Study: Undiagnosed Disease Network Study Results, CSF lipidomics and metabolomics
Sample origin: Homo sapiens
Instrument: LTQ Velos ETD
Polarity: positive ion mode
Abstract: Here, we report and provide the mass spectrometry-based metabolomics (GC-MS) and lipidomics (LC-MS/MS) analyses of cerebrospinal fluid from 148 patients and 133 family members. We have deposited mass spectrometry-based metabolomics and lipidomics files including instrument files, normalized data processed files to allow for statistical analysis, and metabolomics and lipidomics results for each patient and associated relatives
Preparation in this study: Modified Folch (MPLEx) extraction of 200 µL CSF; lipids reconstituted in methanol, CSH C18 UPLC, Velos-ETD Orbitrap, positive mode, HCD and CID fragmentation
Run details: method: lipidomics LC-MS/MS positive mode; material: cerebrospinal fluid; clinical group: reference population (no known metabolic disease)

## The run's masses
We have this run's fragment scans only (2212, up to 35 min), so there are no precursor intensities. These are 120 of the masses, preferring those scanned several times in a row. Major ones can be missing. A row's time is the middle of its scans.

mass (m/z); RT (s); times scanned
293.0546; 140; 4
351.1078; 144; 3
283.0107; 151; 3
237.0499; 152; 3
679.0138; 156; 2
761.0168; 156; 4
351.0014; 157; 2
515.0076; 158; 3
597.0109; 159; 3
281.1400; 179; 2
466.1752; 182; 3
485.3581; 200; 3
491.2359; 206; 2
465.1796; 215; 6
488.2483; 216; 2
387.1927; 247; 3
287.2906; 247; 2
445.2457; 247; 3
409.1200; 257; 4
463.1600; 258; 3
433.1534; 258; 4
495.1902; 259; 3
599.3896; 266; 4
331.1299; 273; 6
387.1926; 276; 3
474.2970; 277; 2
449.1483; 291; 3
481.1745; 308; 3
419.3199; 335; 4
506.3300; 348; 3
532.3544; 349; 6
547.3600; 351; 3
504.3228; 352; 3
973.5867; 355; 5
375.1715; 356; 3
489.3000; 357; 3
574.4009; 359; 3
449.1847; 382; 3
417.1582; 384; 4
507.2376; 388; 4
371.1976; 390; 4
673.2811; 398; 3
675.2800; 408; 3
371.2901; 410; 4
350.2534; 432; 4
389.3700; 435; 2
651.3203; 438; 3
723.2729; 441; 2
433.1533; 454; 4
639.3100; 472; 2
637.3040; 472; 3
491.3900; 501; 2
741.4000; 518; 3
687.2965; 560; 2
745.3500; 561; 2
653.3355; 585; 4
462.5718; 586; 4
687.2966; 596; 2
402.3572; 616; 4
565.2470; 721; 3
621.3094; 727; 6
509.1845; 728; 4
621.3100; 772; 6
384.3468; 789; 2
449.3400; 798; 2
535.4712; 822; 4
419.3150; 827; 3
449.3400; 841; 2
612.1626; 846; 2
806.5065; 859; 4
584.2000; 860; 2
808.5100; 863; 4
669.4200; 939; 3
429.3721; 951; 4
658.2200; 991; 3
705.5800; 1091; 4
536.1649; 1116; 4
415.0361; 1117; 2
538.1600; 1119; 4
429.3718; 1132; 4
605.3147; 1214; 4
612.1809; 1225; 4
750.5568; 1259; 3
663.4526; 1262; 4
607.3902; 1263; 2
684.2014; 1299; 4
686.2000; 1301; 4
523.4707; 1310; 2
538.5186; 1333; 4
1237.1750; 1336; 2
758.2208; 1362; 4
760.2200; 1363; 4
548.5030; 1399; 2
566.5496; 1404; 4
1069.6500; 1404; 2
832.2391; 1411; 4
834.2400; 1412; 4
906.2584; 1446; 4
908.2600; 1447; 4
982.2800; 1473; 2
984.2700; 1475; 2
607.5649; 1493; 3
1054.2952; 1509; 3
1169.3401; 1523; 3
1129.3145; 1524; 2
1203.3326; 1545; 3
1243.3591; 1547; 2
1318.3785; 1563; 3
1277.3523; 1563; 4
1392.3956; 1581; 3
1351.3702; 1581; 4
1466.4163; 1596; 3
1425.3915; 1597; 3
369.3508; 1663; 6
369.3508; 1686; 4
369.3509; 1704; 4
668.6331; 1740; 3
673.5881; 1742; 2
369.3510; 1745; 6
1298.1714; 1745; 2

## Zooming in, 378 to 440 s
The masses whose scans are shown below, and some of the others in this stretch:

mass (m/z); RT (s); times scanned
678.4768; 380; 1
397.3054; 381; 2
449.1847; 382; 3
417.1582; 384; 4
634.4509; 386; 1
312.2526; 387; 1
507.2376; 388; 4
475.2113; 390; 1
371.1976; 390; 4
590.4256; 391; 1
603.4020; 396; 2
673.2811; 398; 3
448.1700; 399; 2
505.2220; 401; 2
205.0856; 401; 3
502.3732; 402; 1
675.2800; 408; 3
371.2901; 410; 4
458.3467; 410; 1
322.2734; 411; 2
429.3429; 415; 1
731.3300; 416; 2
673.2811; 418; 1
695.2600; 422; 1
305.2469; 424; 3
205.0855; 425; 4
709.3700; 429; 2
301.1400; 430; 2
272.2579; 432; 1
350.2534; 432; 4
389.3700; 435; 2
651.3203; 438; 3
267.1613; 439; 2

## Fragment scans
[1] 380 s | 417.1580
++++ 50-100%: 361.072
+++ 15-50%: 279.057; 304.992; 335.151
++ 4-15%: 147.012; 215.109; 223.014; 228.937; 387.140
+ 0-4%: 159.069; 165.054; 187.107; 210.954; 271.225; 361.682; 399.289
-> Best ion formula, uncertain: C19H31O6P2+. A better scan would help confirm this. Much of the strong signal is not assigned to this ion.

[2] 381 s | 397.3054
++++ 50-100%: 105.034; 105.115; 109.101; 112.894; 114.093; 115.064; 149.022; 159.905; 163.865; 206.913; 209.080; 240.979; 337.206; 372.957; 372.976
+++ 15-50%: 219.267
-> Ion formula C22H41N2O4+; adduct and structure open. This ion alone may not settle the call.

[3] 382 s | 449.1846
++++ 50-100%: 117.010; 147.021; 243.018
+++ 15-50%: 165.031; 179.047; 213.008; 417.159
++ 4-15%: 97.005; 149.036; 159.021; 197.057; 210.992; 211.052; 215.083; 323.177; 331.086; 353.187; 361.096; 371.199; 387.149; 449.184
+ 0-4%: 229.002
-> Best ion formula, uncertain: C20H35O7P2+.
Peaks:
  97.005 CH6O3P+
  147.021 C5H8O3P+
  149.036 C5H10O3P+
  159.021 C6H8O3P+
  165.031 C5H10O4P+
  179.047 C6H12O4P+
  210.992 C5H9O5P2+
  211.052 C10H12O3P+
  213.008 C5H11O5P2+
  215.083 C10H16O3P+
  243.018 C6H13O6P2+
  323.177 C18H28O3P+
  331.086 C14H21O5P2+
  353.187 C19H30O4P+ (loss of CH5O3P)
  361.096 C15H23O6P2+ (loss of C5H12O)
  387.149 C18H29O5P2+ (loss of C2H6O2)
  417.159 C19H31O6P2+ (loss of CH4O)
  449.184 precursor

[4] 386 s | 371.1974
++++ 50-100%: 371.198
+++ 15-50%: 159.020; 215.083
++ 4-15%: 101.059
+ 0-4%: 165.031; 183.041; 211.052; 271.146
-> Likely metal adduct ion.

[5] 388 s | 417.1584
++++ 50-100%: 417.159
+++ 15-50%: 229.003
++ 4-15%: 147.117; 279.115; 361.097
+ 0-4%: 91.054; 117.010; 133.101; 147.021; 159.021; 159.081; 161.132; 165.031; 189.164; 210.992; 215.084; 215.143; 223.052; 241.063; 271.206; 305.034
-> [M+H]+ of C19H30O6P2; best candidate, uncertain: CC(C)(C)c1ccc(OP2OCC3(COP(O)OC3)CO2)c(C(C)(C)C)c1.
Ranked candidates for C19H30O6P2 [M+H]+:
  58% CC(C)(C)c1ccc(OP2OCC3(COP(O)OC3)CO2)c(C(C)(C)C)c1
  42% something else
Peaks:
  133.101 C10H13+
  147.021 C5H8O3P+
  147.117 C11H15+
  159.081 C11H11O+
  161.132 C12H17+
  189.164 C14H21+
  210.992 C5H9O5P2+
  215.143 C15H19O+
  223.052 C11H12O3P+
  229.003 C5H11O6P2+
  305.034 C11H15O6P2+
  361.097 C15H23O6P2+ (loss of C4H8)
  417.159 precursor

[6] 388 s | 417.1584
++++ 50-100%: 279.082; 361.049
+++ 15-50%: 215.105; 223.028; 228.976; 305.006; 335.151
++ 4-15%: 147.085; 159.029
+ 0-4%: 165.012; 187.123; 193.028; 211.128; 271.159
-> Best ion formula, uncertain: C19H31O6P2+. A better scan would help confirm this. Much of the strong signal is not assigned to this ion.

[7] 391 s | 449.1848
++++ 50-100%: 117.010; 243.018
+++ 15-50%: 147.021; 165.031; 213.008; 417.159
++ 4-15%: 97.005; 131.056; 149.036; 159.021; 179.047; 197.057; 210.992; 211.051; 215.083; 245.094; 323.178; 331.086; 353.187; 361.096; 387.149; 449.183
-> Best ion formula, uncertain: C20H35O7P2+.
Peaks:
  97.005 CH6O3P+
  147.021 C5H8O3P+
  149.036 C5H10O3P+
  159.021 C6H8O3P+
  165.031 C5H10O4P+
  179.047 C6H12O4P+
  210.992 C5H9O5P2+
  211.051 C10H12O3P+
  213.008 C5H11O5P2+
  215.083 C10H16O3P+
  243.018 C6H13O6P2+
  245.094 C11H18O4P+
  323.178 C18H28O3P+
  331.086 C14H21O5P2+
  353.187 C19H30O4P+ (loss of CH5O3P)
  361.096 C15H23O6P2+ (loss of C5H12O)
  387.149 C18H29O5P2+ (loss of C2H6O2)
  417.159 C19H31O6P2+ (loss of CH4O)
  449.183 precursor

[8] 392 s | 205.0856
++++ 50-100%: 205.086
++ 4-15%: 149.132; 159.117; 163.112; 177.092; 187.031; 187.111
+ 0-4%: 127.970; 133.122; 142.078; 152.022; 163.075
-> Best ion formula, uncertain: C12H13O3+.

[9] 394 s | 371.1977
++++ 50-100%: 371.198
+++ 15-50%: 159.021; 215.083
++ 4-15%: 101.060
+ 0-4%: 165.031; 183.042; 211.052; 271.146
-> Likely metal adduct ion.

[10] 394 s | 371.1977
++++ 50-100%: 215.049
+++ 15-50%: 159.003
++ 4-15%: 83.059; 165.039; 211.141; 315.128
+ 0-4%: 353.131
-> Candidate ion formulas, none certain: C18H31N2O4S+, score 0.09.

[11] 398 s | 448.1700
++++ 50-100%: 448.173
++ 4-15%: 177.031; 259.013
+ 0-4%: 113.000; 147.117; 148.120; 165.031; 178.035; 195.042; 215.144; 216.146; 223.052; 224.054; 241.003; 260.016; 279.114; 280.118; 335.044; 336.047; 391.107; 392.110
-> Best ion formula, uncertain: C24H27NNaO6+.
Peaks:
  147.117 C11H15+
  165.031 C10H6NaO+
  177.031 C11H6NaO+
  195.042 C11H8NaO2+
  336.047 C16H11NNaO6+
  392.110 C20H19NNaO6+ (loss of C4H8)
  448.173 precursor

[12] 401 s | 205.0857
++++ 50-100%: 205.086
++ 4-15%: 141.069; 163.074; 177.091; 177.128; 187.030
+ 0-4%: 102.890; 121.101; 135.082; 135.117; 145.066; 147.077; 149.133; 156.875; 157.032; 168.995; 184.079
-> Best ion formula, uncertain: C12H13O3+.

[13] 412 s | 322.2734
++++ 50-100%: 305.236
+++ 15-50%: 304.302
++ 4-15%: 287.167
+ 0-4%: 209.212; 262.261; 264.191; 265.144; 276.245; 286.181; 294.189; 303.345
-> Best ion formula, uncertain: C20H36NO2+.

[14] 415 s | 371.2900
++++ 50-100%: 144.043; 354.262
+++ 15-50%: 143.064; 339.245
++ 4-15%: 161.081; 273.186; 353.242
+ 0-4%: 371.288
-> C20H39N2O4+; most likely C20H38N2O4 as [M+H]+. No structure assigned. Class: Carboxylic acids and derivatives. A better scan would help confirm this.
Ranked candidates for C20H38N2O4 [M+H]+:
  21% CCCCCCCCCCCCCC(=O)NC(CCC(N)=O)C(=O)OC (in silico)
  79% something else
Peaks:
  144.043 C9H6NO+
  161.081 C7H13O4+
  354.262 C20H36NO4+ (loss of NH3)
  371.288 precursor

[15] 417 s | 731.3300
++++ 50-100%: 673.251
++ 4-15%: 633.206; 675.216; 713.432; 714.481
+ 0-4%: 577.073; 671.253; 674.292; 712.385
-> Candidate ion formulas, none certain: C39H47N4O10+, score 0.18.

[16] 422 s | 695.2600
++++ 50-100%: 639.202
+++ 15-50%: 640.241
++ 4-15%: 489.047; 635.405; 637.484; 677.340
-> Candidate ion formulas, none certain: C33H43O16+, score 0.09. Losses from the precursor: C4H8 to 639.202.

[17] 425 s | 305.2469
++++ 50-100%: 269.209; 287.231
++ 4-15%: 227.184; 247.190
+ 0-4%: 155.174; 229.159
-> Ion formula C20H33O2+; adduct and structure open. A better scan would help confirm this. Much of the strong signal is not assigned to this ion.

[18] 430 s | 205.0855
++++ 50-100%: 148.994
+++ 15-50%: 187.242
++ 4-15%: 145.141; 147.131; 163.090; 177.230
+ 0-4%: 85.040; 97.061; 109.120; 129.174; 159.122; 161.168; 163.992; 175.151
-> Best ion formula, uncertain: C12H13O3+. A better scan would help confirm this. Much of the strong signal is not assigned to this ion.

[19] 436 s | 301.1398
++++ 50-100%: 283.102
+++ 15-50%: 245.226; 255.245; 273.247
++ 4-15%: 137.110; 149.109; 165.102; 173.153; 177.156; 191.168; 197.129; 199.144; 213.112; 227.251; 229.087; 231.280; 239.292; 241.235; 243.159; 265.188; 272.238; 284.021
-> Best ion formula, uncertain: C16H22NaO4+. This ion alone may not settle the call.

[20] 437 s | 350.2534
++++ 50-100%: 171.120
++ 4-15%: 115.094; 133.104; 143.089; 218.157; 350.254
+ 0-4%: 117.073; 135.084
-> Candidate ion formulas, none certain: C21H36NOS+, score 0.43.

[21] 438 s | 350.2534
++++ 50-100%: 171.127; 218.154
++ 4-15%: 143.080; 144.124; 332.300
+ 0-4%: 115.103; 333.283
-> Candidate ion formulas, none certain: C17H36NO6+, score 0.33.

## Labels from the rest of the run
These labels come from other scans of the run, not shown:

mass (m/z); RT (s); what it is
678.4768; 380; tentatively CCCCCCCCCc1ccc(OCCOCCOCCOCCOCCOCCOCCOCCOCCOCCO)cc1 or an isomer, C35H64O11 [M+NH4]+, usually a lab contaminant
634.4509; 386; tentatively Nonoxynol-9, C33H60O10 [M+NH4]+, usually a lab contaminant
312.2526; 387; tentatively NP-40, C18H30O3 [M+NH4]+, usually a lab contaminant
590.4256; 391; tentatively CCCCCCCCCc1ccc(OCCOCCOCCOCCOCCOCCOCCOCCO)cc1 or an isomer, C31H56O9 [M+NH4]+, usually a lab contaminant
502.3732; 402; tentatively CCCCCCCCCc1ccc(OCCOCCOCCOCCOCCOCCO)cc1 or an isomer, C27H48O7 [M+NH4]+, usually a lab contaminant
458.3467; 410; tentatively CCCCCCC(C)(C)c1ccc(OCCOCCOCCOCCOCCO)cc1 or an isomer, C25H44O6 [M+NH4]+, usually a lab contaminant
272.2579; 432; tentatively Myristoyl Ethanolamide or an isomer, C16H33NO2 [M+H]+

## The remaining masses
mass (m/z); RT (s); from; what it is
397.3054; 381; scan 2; probably C22H41N2O4+
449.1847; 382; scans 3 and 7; tentatively C20H35O7P2+
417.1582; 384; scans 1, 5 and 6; tentatively CC(C)(C)c1ccc(OP2OCC3(COP(O)OC3)CO2)c(C(C)(C)C)c1, C19H30O6P2 [M+H]+, usually a lab contaminant
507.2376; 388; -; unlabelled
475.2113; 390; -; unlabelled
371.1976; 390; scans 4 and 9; probably a metal adduct ion
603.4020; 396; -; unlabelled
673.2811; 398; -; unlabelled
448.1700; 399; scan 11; tentatively C24H27NNaO6+
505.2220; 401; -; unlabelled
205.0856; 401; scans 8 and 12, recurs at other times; tentatively C12H13O3+ (perhaps background, or a peak's tail)
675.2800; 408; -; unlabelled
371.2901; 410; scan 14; probably C20H38N2O4 [M+H]+
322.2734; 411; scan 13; tentatively C20H36NO2+
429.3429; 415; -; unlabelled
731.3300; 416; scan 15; unlabelled
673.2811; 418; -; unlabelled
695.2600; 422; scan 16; unlabelled
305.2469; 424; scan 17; probably C20H33O2+ (the spectrum may be mixed)
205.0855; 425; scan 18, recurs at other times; tentatively C12H13O3+ (the spectrum may be mixed) (perhaps background, or a peak's tail)
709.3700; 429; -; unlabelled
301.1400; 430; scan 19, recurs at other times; tentatively C16H22NaO4+ (perhaps background, or a peak's tail)
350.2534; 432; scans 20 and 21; unlabelled
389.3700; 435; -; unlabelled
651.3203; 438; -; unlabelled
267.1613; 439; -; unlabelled